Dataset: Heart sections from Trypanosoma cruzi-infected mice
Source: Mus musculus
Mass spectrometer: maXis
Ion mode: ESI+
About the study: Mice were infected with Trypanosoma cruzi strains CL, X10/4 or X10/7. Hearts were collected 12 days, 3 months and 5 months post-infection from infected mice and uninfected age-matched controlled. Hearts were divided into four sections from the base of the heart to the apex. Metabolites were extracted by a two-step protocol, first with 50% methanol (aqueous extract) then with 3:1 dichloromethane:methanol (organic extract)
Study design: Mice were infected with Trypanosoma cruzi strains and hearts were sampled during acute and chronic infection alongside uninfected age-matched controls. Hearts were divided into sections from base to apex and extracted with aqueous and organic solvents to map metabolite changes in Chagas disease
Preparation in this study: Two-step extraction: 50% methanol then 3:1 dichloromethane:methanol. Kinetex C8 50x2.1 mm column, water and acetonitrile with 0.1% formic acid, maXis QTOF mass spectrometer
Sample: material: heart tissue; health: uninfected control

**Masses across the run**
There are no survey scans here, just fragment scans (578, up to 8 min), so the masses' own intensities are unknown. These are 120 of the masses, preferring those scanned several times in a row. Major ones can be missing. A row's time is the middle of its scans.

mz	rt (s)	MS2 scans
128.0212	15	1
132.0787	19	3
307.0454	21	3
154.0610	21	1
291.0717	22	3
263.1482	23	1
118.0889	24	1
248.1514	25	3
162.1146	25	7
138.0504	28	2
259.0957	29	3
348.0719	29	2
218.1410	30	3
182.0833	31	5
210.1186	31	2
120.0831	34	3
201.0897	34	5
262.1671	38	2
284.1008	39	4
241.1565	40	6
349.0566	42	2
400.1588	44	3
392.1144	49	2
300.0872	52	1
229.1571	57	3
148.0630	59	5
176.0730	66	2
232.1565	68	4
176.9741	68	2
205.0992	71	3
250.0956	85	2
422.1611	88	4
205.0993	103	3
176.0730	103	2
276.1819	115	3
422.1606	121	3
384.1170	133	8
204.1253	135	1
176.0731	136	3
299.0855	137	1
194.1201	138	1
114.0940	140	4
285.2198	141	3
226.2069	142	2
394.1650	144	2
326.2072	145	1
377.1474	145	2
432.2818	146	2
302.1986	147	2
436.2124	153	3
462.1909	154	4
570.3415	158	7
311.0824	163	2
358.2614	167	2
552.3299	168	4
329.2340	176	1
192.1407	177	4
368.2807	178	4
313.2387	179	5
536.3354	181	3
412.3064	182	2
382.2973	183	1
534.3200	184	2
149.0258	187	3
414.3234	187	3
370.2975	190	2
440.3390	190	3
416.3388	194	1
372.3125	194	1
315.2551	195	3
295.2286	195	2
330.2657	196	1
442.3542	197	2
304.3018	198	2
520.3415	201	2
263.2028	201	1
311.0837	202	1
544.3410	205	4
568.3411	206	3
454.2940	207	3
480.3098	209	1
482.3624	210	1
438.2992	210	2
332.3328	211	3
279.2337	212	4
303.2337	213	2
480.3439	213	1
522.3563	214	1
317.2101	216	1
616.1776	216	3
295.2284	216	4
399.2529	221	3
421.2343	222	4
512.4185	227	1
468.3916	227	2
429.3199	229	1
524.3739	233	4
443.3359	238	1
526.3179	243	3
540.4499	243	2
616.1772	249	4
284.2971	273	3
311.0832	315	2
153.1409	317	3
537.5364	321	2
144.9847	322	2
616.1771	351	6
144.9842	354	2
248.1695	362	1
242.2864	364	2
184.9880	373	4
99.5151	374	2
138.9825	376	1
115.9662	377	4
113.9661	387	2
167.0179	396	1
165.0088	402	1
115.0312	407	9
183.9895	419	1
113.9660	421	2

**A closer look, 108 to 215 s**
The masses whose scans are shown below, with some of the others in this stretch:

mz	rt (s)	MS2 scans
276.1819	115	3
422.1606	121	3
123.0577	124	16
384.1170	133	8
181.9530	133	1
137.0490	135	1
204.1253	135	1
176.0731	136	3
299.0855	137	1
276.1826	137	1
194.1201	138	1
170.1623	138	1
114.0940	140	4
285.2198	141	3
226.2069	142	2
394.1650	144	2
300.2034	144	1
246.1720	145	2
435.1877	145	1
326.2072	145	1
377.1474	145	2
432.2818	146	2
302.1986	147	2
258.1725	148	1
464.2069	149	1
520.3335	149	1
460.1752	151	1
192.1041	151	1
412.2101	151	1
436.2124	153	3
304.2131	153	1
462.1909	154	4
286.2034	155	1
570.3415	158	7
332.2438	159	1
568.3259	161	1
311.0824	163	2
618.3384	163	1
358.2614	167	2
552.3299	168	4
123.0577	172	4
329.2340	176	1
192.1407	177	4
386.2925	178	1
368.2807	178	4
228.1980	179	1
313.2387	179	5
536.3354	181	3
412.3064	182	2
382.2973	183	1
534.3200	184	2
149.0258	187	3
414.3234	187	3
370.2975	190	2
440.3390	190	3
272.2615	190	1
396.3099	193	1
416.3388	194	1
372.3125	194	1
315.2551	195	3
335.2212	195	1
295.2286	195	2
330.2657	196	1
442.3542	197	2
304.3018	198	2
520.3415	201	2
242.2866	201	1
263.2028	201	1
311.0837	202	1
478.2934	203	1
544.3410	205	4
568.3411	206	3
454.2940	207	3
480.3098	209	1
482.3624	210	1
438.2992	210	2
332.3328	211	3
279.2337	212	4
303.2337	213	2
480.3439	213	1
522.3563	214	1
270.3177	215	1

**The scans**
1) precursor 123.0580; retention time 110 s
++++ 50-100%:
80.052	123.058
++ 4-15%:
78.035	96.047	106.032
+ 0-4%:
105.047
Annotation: Tentative composition C4H12O2P+. May be an in-source fragment.

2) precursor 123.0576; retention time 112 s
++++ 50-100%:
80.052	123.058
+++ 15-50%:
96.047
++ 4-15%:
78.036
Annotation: Losses from the precursor: HCN to 96.047, HNCO to 80.052, CH3NO to 78.036. Formula: undetermined. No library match.

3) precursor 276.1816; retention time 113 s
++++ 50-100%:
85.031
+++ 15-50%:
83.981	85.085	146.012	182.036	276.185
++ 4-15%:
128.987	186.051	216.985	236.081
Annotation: Tentative composition C13H26NO5+. This scan alone may not settle the call. Much of the strong signal is not assigned to this ion.

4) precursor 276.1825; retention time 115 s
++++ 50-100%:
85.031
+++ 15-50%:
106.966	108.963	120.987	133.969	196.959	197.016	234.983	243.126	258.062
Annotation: Tentative composition C13H26NO5+. This scan alone may not settle the call. Much of the strong signal is not assigned to this ion.

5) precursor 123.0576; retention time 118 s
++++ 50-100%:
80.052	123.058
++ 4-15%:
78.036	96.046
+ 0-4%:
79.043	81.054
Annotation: Tentative composition C3H11N2OS+. May be an in-source fragment.

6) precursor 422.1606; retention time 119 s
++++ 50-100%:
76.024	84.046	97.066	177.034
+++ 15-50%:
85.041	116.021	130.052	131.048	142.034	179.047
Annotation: Ion C16H28N3O8S+, likely [M+H]+ of C16H27N3O8S; structure open. (p = 0.74).
Fragment ions:
  179.047 = C5H11N2O3S+
  142.034 = C2H8NO6+
  97.066 = C6H9O+
  84.046 = C4H6NO+

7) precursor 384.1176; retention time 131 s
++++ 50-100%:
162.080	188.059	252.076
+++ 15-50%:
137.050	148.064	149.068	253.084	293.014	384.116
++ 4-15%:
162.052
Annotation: [M+H]+ of C14H17N5O8; probably S-N6-succinyladenosine, O=C(O)CC(Nc1ncnc2c1ncn2C1OC(CO)C(O)C1O)C(=O)O or a near isomer. (p = 0.71).
Fragment ions:
  384.116 = precursor
  253.084 = C11H13N2O5+
Chance of each structure for C14H17N5O8 [M+H]+:
  S-N6-succinyladenosine, O=C(O)CC(Nc1ncnc2c1ncn2C1OC(CO)C(O)C1O)C(=O)O (0.47)
  not listed (0.53)

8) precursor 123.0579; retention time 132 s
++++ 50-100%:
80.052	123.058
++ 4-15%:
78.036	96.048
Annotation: Losses from the precursor: HCN to 96.048, HNCO to 80.052, CH3NO to 78.036. Formula: undetermined. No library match.

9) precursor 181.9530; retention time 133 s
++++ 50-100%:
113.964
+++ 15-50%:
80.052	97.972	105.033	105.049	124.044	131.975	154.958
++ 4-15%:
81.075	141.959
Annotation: Reads as inorganic or metal-containing ion. This scan alone may not settle the call. (p = 0.75)

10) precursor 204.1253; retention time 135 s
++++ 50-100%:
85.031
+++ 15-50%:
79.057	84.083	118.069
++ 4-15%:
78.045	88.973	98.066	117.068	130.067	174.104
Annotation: Ion formula C9H18NO4+; adduct and structure open. This scan alone may not settle the call. Much of the strong signal is not assigned to this ion.

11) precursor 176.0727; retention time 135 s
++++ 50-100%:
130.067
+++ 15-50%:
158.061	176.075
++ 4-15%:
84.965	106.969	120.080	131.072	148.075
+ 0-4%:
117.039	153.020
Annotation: Tentative composition C10H10NO2+. This scan alone may not settle the call.

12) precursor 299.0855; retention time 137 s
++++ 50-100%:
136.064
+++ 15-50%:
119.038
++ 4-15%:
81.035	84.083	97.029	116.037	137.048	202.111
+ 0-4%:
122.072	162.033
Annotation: Tentative formulas, best first: C16H15N2O2S+ 0.51. If right, neutral C16H14N2O2S, [M+H]+. If C16H15N2O2S+: fragments: 97.029 C5H5O2+, 81.035 C5H5O+. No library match.

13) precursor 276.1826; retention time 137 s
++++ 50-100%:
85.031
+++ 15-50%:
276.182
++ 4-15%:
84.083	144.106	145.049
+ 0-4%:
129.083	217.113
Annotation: Ion formula C13H26NO5+; adduct and structure open. This scan alone may not settle the call. Much of the strong signal is not assigned to this ion.

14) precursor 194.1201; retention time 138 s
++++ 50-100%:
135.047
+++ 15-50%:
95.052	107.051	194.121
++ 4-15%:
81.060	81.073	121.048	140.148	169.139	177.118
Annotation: Losses from the precursor: C3H9N to 135.047. Formula: undetermined. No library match.

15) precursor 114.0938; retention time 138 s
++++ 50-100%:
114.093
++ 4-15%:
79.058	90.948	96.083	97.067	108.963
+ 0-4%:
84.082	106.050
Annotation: Losses from the precursor: NH3 to 97.067, H2O to 96.083. Low-mass fragments fit 84.082 C5H10N+. Commonly read as 84.082 (lysine or pipecolate immonium), though other structures fit. Formula: undetermined. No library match.

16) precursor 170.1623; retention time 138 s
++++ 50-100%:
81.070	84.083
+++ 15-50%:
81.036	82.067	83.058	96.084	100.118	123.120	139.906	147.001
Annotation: Formula: undetermined. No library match.

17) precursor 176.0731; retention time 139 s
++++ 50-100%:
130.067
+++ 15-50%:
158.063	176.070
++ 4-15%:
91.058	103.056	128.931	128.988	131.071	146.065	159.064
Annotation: Losses from the precursor: H2O to 158.063, CH2O2 to 130.067. Tentative formulas, best first: C7H14NO2S+ 0.89. If right, neutral C7H13NO2S, [M+H]+. If C7H14NO2S+: assigned ions: 158.063 C7H12NOS+, 146.065 C6H12NOS+, 130.067 C6H12NS+, 103.056 C5H11S+, 91.058 C4H11S+. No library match.

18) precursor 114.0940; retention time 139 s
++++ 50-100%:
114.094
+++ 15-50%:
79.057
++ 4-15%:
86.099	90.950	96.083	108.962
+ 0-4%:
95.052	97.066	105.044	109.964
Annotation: Losses from the precursor: NH3 to 97.066, H2O to 96.083, CO to 86.099, H2O + NH3 to 79.057. Low-mass fragments fit 97.066 C6H9O+. Formula: undetermined. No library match.

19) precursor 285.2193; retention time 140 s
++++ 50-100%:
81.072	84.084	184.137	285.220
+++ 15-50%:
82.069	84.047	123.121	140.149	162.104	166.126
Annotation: Formula: undetermined. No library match.

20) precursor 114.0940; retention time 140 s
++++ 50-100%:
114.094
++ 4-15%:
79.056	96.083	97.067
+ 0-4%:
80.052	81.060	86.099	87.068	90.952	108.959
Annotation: Losses from the precursor: NH3 to 97.067, H2O to 96.083, CO to 86.099, H2O + NH3 to 79.056. Formula: undetermined. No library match.

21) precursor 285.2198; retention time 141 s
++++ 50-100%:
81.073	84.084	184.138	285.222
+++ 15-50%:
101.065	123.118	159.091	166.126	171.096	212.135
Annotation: Low-mass fragments fit 123.118 C9H15+. Formula: undetermined. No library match.

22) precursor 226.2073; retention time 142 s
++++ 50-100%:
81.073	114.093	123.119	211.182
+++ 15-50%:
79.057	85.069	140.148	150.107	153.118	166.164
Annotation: Formula: undetermined. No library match.

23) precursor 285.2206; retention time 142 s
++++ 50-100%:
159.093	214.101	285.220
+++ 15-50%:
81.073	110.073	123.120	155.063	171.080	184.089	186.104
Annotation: Formula: undetermined. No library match.

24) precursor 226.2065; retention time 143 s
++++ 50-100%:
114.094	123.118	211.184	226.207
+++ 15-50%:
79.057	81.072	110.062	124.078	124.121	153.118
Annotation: Formula: undetermined. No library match.

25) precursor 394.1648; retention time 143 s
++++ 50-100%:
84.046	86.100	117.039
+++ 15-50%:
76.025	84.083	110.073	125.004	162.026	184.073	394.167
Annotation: Formula: undetermined. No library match.

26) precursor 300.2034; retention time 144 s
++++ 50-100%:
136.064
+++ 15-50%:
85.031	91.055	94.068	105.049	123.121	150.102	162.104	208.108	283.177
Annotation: Losses from the precursor: NH3 to 283.177. Formula: undetermined. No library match.

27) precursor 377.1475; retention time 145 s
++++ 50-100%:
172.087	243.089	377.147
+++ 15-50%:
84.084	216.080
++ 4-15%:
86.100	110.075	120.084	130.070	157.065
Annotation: Tentatively Riboflavin, Cc1cc2nc3c(=O)[nH]c(=O)nc-3n(CC(O)C(O)C(O)CO)c2cc1C (C17H20N4O6, [M+H]+). (p = 0.58).
Fragment ions:
  377.147 = precursor
  216.080 = C16H10N+
  172.087 = C10H10N3+
  157.065 = C11H9O+
Chance of each structure for C17H20N4O6 [M+H]+:
  Riboflavin, Cc1cc2nc3c(=O)[nH]c(=O)nc-3n(CC(O)C(O)C(O)CO)c2cc1C (0.58)
  Cc1ccc2c(nc3c(=O)[nH]c(=O)nc-3n2CC(O)C(O)C(O)CO)c1C (0.21)
  not listed (0.21)

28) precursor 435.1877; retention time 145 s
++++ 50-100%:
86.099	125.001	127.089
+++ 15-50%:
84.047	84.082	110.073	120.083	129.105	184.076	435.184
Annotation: Low-mass fragments fit 84.082 C5H10N+. Commonly read as 84.082 (lysine or pipecolate immonium), though other structures fit. Formula: undetermined. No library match.

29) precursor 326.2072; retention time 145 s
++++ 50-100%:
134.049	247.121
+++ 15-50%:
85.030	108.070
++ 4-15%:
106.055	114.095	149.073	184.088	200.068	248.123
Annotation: Tentative composition C16H28N3O4+. This scan alone may not settle the call. Much of the strong signal is not assigned to this ion.

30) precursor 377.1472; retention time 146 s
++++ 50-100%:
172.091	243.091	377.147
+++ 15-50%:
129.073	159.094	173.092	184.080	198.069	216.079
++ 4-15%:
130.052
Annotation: Tentatively Riboflavin, Cc1cc2nc3c(=O)[nH]c(=O)nc-3n(CC(O)C(O)C(O)CO)c2cc1C (C17H20N4O6, [M+H]+). (p = 0.58).
Chance of each structure for C17H20N4O6 [M+H]+:
  Riboflavin, Cc1cc2nc3c(=O)[nH]c(=O)nc-3n(CC(O)C(O)C(O)CO)c2cc1C (0.58)
  Cc1ccc2c(nc3c(=O)[nH]c(=O)nc-3n2CC(O)C(O)C(O)CO)c1C (0.08)
  not listed (0.34)

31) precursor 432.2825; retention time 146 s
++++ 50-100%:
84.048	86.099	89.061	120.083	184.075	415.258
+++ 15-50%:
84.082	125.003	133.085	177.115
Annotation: Losses from the precursor: NH3 to 415.258. Low-mass fragments fit 89.061 C4H9O2+, 84.082 C5H10N+. Commonly read as 89.061 (polyethylene glycol unit), 84.082 (lysine or pipecolate immonium), though other structures fit. Formula: undetermined. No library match.

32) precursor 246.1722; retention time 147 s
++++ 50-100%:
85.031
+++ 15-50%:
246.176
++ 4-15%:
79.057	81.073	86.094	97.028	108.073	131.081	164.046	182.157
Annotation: Ion formula C12H24NO4+; adduct and structure open. This scan alone may not settle the call. Much of the strong signal is not assigned to this ion.

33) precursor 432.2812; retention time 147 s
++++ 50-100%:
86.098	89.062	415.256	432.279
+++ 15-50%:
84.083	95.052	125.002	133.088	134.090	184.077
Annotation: Losses from the precursor: NH3 to 415.256. Low-mass fragments fit 86.098 C5H12N+. Commonly read as 86.098 (leucine or isoleucine immonium), though other structures fit. Formula: undetermined. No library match.

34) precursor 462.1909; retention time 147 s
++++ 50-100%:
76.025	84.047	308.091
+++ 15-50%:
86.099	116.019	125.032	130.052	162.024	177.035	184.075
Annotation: Tentative composition C19H32N3O8S+. (p = 0.76).
Fragment ions:
  308.091 = C10H18N3O6S+

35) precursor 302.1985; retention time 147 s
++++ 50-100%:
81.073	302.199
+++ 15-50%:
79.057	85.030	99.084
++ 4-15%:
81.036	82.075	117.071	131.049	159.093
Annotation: Ion formula C15H28NO5+; adduct and structure open. This scan alone may not settle the call. Much of the strong signal is not assigned to this ion.

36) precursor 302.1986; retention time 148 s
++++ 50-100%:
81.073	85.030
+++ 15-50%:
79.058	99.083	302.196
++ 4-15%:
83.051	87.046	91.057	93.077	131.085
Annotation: Ion formula C15H28NO5+; adduct and structure open. This scan alone may not settle the call. Much of the strong signal is not assigned to this ion.

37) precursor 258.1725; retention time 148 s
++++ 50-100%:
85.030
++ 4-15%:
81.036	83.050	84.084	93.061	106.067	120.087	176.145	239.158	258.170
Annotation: Tentative composition C13H24NO4+. This scan alone may not settle the call. Much of the strong signal is not assigned to this ion.

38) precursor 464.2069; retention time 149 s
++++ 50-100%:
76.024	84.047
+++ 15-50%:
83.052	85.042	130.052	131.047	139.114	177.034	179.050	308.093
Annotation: Ion C19H34N3O8S+, likely [M+H]+ of C19H33N3O8S; structure open. Much of the strong signal is not assigned to this ion.

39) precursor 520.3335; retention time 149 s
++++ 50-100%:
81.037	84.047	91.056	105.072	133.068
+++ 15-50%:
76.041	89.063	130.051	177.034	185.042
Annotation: Tentative composition C22H50NO12+. This scan alone may not settle the call. Much of the strong signal is not assigned to this ion.

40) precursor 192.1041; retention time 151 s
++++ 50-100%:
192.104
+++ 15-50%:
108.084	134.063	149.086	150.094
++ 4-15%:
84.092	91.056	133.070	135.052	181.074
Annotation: Ion formula C11H14NO2+; adduct and structure open. This scan alone may not settle the call. Much of the strong signal is not assigned to this ion.

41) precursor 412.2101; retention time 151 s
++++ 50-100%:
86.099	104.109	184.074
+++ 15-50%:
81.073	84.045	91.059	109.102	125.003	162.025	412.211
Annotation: Ion C17H35NO8P+, likely [M+H]+ of C17H34NO8P; structure open. This scan alone may not settle the call. (p = 0.71).
Fragment ions:
  412.211 = precursor
  184.074 = C5H15NO4P+
  109.102 = C8H13+
  84.045 = C4H6NO+

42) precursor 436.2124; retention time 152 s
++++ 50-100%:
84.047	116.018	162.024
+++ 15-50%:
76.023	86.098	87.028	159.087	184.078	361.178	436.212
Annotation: Ion C18H34N3O7S+, likely [M+H]+ of C18H33N3O7S; structure open. (p = 0.87).
Fragment ions:
  436.212 = precursor
  361.178 = C16H29N2O5S+
  162.024 = C5H8NO3S+
  116.018 = C4H6NOS+
  86.098 = C5H12N+
Chance of each structure for C18H33N3O7S [M+H]+:
  NC(CCC(=O)NC(CSCCCCCCCCO)C(=O)NCC(=O)O)C(=O)O (in silico) (0.06)
  CCCCCC(CCO)SCC(NC(=O)CCC(N)C(=O)O)C(=O)NCC(=O)O (in silico) (0.05)
  Glutamyl-S-(C8H17O)-cysteinylglycine, CCCCCCCC(O)SCC(NC(=O)CCC(N)C(=O)O)C(=O)NCC(=O)O (0.03)
  not listed (0.86)

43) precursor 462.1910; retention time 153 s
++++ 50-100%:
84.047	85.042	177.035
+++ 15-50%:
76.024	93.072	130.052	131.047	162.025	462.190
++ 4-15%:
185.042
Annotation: Ion C19H32N3O8S+, likely [M+H]+ of C19H31N3O8S; structure open. Much of the strong signal is not assigned to this ion.

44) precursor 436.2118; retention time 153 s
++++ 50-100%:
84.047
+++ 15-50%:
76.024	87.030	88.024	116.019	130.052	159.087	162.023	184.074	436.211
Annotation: Tentative composition C18H34N3O7S+. This scan alone may not settle the call. Much of the strong signal is not assigned to this ion.

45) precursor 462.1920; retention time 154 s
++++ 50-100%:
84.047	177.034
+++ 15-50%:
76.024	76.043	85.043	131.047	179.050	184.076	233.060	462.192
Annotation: Ion C19H32N3O8S+, likely [M+H]+ of C19H31N3O8S; structure open.

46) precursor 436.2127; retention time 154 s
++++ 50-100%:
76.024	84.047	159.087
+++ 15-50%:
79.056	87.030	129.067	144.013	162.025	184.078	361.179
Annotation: Ion C18H34N3O7S+, likely [M+H]+ of C18H33N3O7S; structure open. This scan alone may not settle the call. (p = 0.85).
Fragment ions:
  361.179 = C16H29N2O5S+
  184.078 = C9H14NOS+
  129.067 = C5H9N2O2+

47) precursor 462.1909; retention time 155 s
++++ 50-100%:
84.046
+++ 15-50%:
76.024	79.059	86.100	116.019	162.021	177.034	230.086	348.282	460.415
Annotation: Tentative composition C19H32N3O8S+. This scan alone may not settle the call. (p = 0.75).
Fragment ions:
  162.021 = C5H8NO3S+
  84.046 = C4H6NO+

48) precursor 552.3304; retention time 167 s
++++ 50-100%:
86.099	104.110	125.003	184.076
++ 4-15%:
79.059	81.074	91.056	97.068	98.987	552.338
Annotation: Tentatively the lipid PC 18:1;O (C26H50NO9P, [M+H]+). (p = 0.72).
Fragment ions:
  184.076 = C12H10NO+

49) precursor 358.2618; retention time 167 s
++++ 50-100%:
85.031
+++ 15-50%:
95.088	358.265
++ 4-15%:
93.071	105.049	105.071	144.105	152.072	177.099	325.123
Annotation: Ion formula C19H36NO5+; adduct and structure open. This scan alone may not settle the call. Much of the strong signal is not assigned to this ion.

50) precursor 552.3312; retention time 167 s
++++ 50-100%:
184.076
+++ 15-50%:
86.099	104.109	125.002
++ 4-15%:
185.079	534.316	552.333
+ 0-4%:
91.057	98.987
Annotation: Tentatively the lipid PC 18:1;O (C26H50NO9P, [M+H]+). (p = 0.74).
Fragment ions:
  552.333 = precursor
  534.316 = C26H49NO8P+
  184.076 = C12H10NO+
  125.002 = C2H6O4P+

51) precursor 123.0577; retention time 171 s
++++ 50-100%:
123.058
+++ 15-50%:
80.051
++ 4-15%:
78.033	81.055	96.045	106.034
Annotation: Losses from the precursor: HNCO to 80.051. Low-mass fragments fit 80.051 C5H6N+. Formula: undetermined. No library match.

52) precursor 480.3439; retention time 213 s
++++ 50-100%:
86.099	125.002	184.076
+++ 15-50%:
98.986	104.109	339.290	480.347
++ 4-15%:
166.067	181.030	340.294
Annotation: [M+H]+ of LPC O-16:1, C24H50NO6P; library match, given at the level the spectrum supports.
Fragment ions:
  480.347 = precursor
  339.290 = C21H39O3+

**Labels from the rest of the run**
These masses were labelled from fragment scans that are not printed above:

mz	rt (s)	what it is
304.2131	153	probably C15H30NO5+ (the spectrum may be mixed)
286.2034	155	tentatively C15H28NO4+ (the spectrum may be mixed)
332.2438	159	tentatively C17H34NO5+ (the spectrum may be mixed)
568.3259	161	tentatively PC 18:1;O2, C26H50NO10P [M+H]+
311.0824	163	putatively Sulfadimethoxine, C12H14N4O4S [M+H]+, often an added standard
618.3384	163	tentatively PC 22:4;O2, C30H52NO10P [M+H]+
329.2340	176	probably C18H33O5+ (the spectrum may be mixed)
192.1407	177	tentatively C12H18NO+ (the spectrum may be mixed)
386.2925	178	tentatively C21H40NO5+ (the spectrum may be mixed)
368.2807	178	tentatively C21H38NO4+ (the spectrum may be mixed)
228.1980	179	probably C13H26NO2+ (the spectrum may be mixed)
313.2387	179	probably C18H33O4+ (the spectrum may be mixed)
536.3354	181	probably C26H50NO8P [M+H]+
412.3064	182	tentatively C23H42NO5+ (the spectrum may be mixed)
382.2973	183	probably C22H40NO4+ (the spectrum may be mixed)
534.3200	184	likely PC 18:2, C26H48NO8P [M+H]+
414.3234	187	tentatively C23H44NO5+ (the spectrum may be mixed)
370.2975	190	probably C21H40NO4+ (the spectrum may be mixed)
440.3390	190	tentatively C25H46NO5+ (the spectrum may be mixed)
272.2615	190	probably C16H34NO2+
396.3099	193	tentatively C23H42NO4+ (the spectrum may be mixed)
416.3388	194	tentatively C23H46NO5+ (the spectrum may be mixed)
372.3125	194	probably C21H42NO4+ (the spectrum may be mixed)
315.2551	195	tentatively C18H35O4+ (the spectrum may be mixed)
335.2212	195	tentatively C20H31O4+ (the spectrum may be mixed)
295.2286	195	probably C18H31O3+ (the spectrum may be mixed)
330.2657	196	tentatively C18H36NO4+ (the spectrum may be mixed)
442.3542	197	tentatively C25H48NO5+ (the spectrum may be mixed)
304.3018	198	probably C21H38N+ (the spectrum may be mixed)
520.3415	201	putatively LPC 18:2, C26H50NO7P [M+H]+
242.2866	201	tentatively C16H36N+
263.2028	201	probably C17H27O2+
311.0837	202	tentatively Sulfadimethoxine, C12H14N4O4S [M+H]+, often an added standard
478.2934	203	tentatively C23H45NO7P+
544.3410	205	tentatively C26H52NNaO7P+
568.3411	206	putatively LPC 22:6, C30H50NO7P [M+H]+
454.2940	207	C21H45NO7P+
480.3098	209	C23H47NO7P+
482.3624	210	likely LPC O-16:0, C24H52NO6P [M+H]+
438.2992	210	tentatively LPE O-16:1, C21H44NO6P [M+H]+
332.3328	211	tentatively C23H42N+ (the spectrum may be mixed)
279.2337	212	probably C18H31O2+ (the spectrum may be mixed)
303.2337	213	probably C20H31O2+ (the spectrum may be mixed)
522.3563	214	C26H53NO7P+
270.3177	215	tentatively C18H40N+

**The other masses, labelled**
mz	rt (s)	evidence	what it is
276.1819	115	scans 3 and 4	tentatively C13H26NO5+ (the spectrum may be mixed)
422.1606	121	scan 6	probably C16H27N3O8S [M+H]+
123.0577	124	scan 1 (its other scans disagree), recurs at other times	tentatively C4H12O2P+ (perhaps background, or a peak's tail)
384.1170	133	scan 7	likely S-N6-succinyladenosine or an isomer, C14H17N5O8 [M+H]+
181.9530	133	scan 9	probably an inorganic or metal-containing ion
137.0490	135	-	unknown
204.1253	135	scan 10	probably C9H18NO4+ (the spectrum may be mixed)
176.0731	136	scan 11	tentatively C10H10NO2+
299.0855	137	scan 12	unknown
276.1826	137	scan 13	probably C13H26NO5+ (the spectrum may be mixed)
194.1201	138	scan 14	unknown
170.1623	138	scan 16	unknown
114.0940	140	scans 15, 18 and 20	unknown
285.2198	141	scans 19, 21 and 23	unknown
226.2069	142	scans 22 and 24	unknown
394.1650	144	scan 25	unknown
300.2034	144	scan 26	unknown
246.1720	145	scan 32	probably C12H24NO4+ (the spectrum may be mixed)
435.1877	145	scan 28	unknown
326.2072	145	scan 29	tentatively C16H28N3O4+ (the spectrum may be mixed)
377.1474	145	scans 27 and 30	tentatively Riboflavin, C17H20N4O6 [M+H]+
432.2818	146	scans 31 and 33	unknown
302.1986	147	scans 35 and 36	probably C15H28NO5+ (the spectrum may be mixed)
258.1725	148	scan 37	tentatively C13H24NO4+ (the spectrum may be mixed)
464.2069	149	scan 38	probably C19H33N3O8S [M+H]+ (the spectrum may be mixed)
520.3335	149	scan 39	tentatively C22H50NO12+ (the spectrum may be mixed)
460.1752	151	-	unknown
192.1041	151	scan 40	probably C11H14NO2+ (the spectrum may be mixed)
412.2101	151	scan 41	probably C17H34NO8P [M+H]+
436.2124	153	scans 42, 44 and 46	probably C18H33N3O7S [M+H]+
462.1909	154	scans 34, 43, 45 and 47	probably C19H31N3O8S [M+H]+ (the spectrum may be mixed)
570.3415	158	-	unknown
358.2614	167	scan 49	probably C19H36NO5+ (the spectrum may be mixed)
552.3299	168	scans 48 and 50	tentatively PC 18:1;O, C26H50NO9P [M+H]+
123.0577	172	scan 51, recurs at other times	unknown (perhaps background, or a peak's tail)
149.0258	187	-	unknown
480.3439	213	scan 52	putatively LPC O-16:1, C24H50NO6P [M+H]+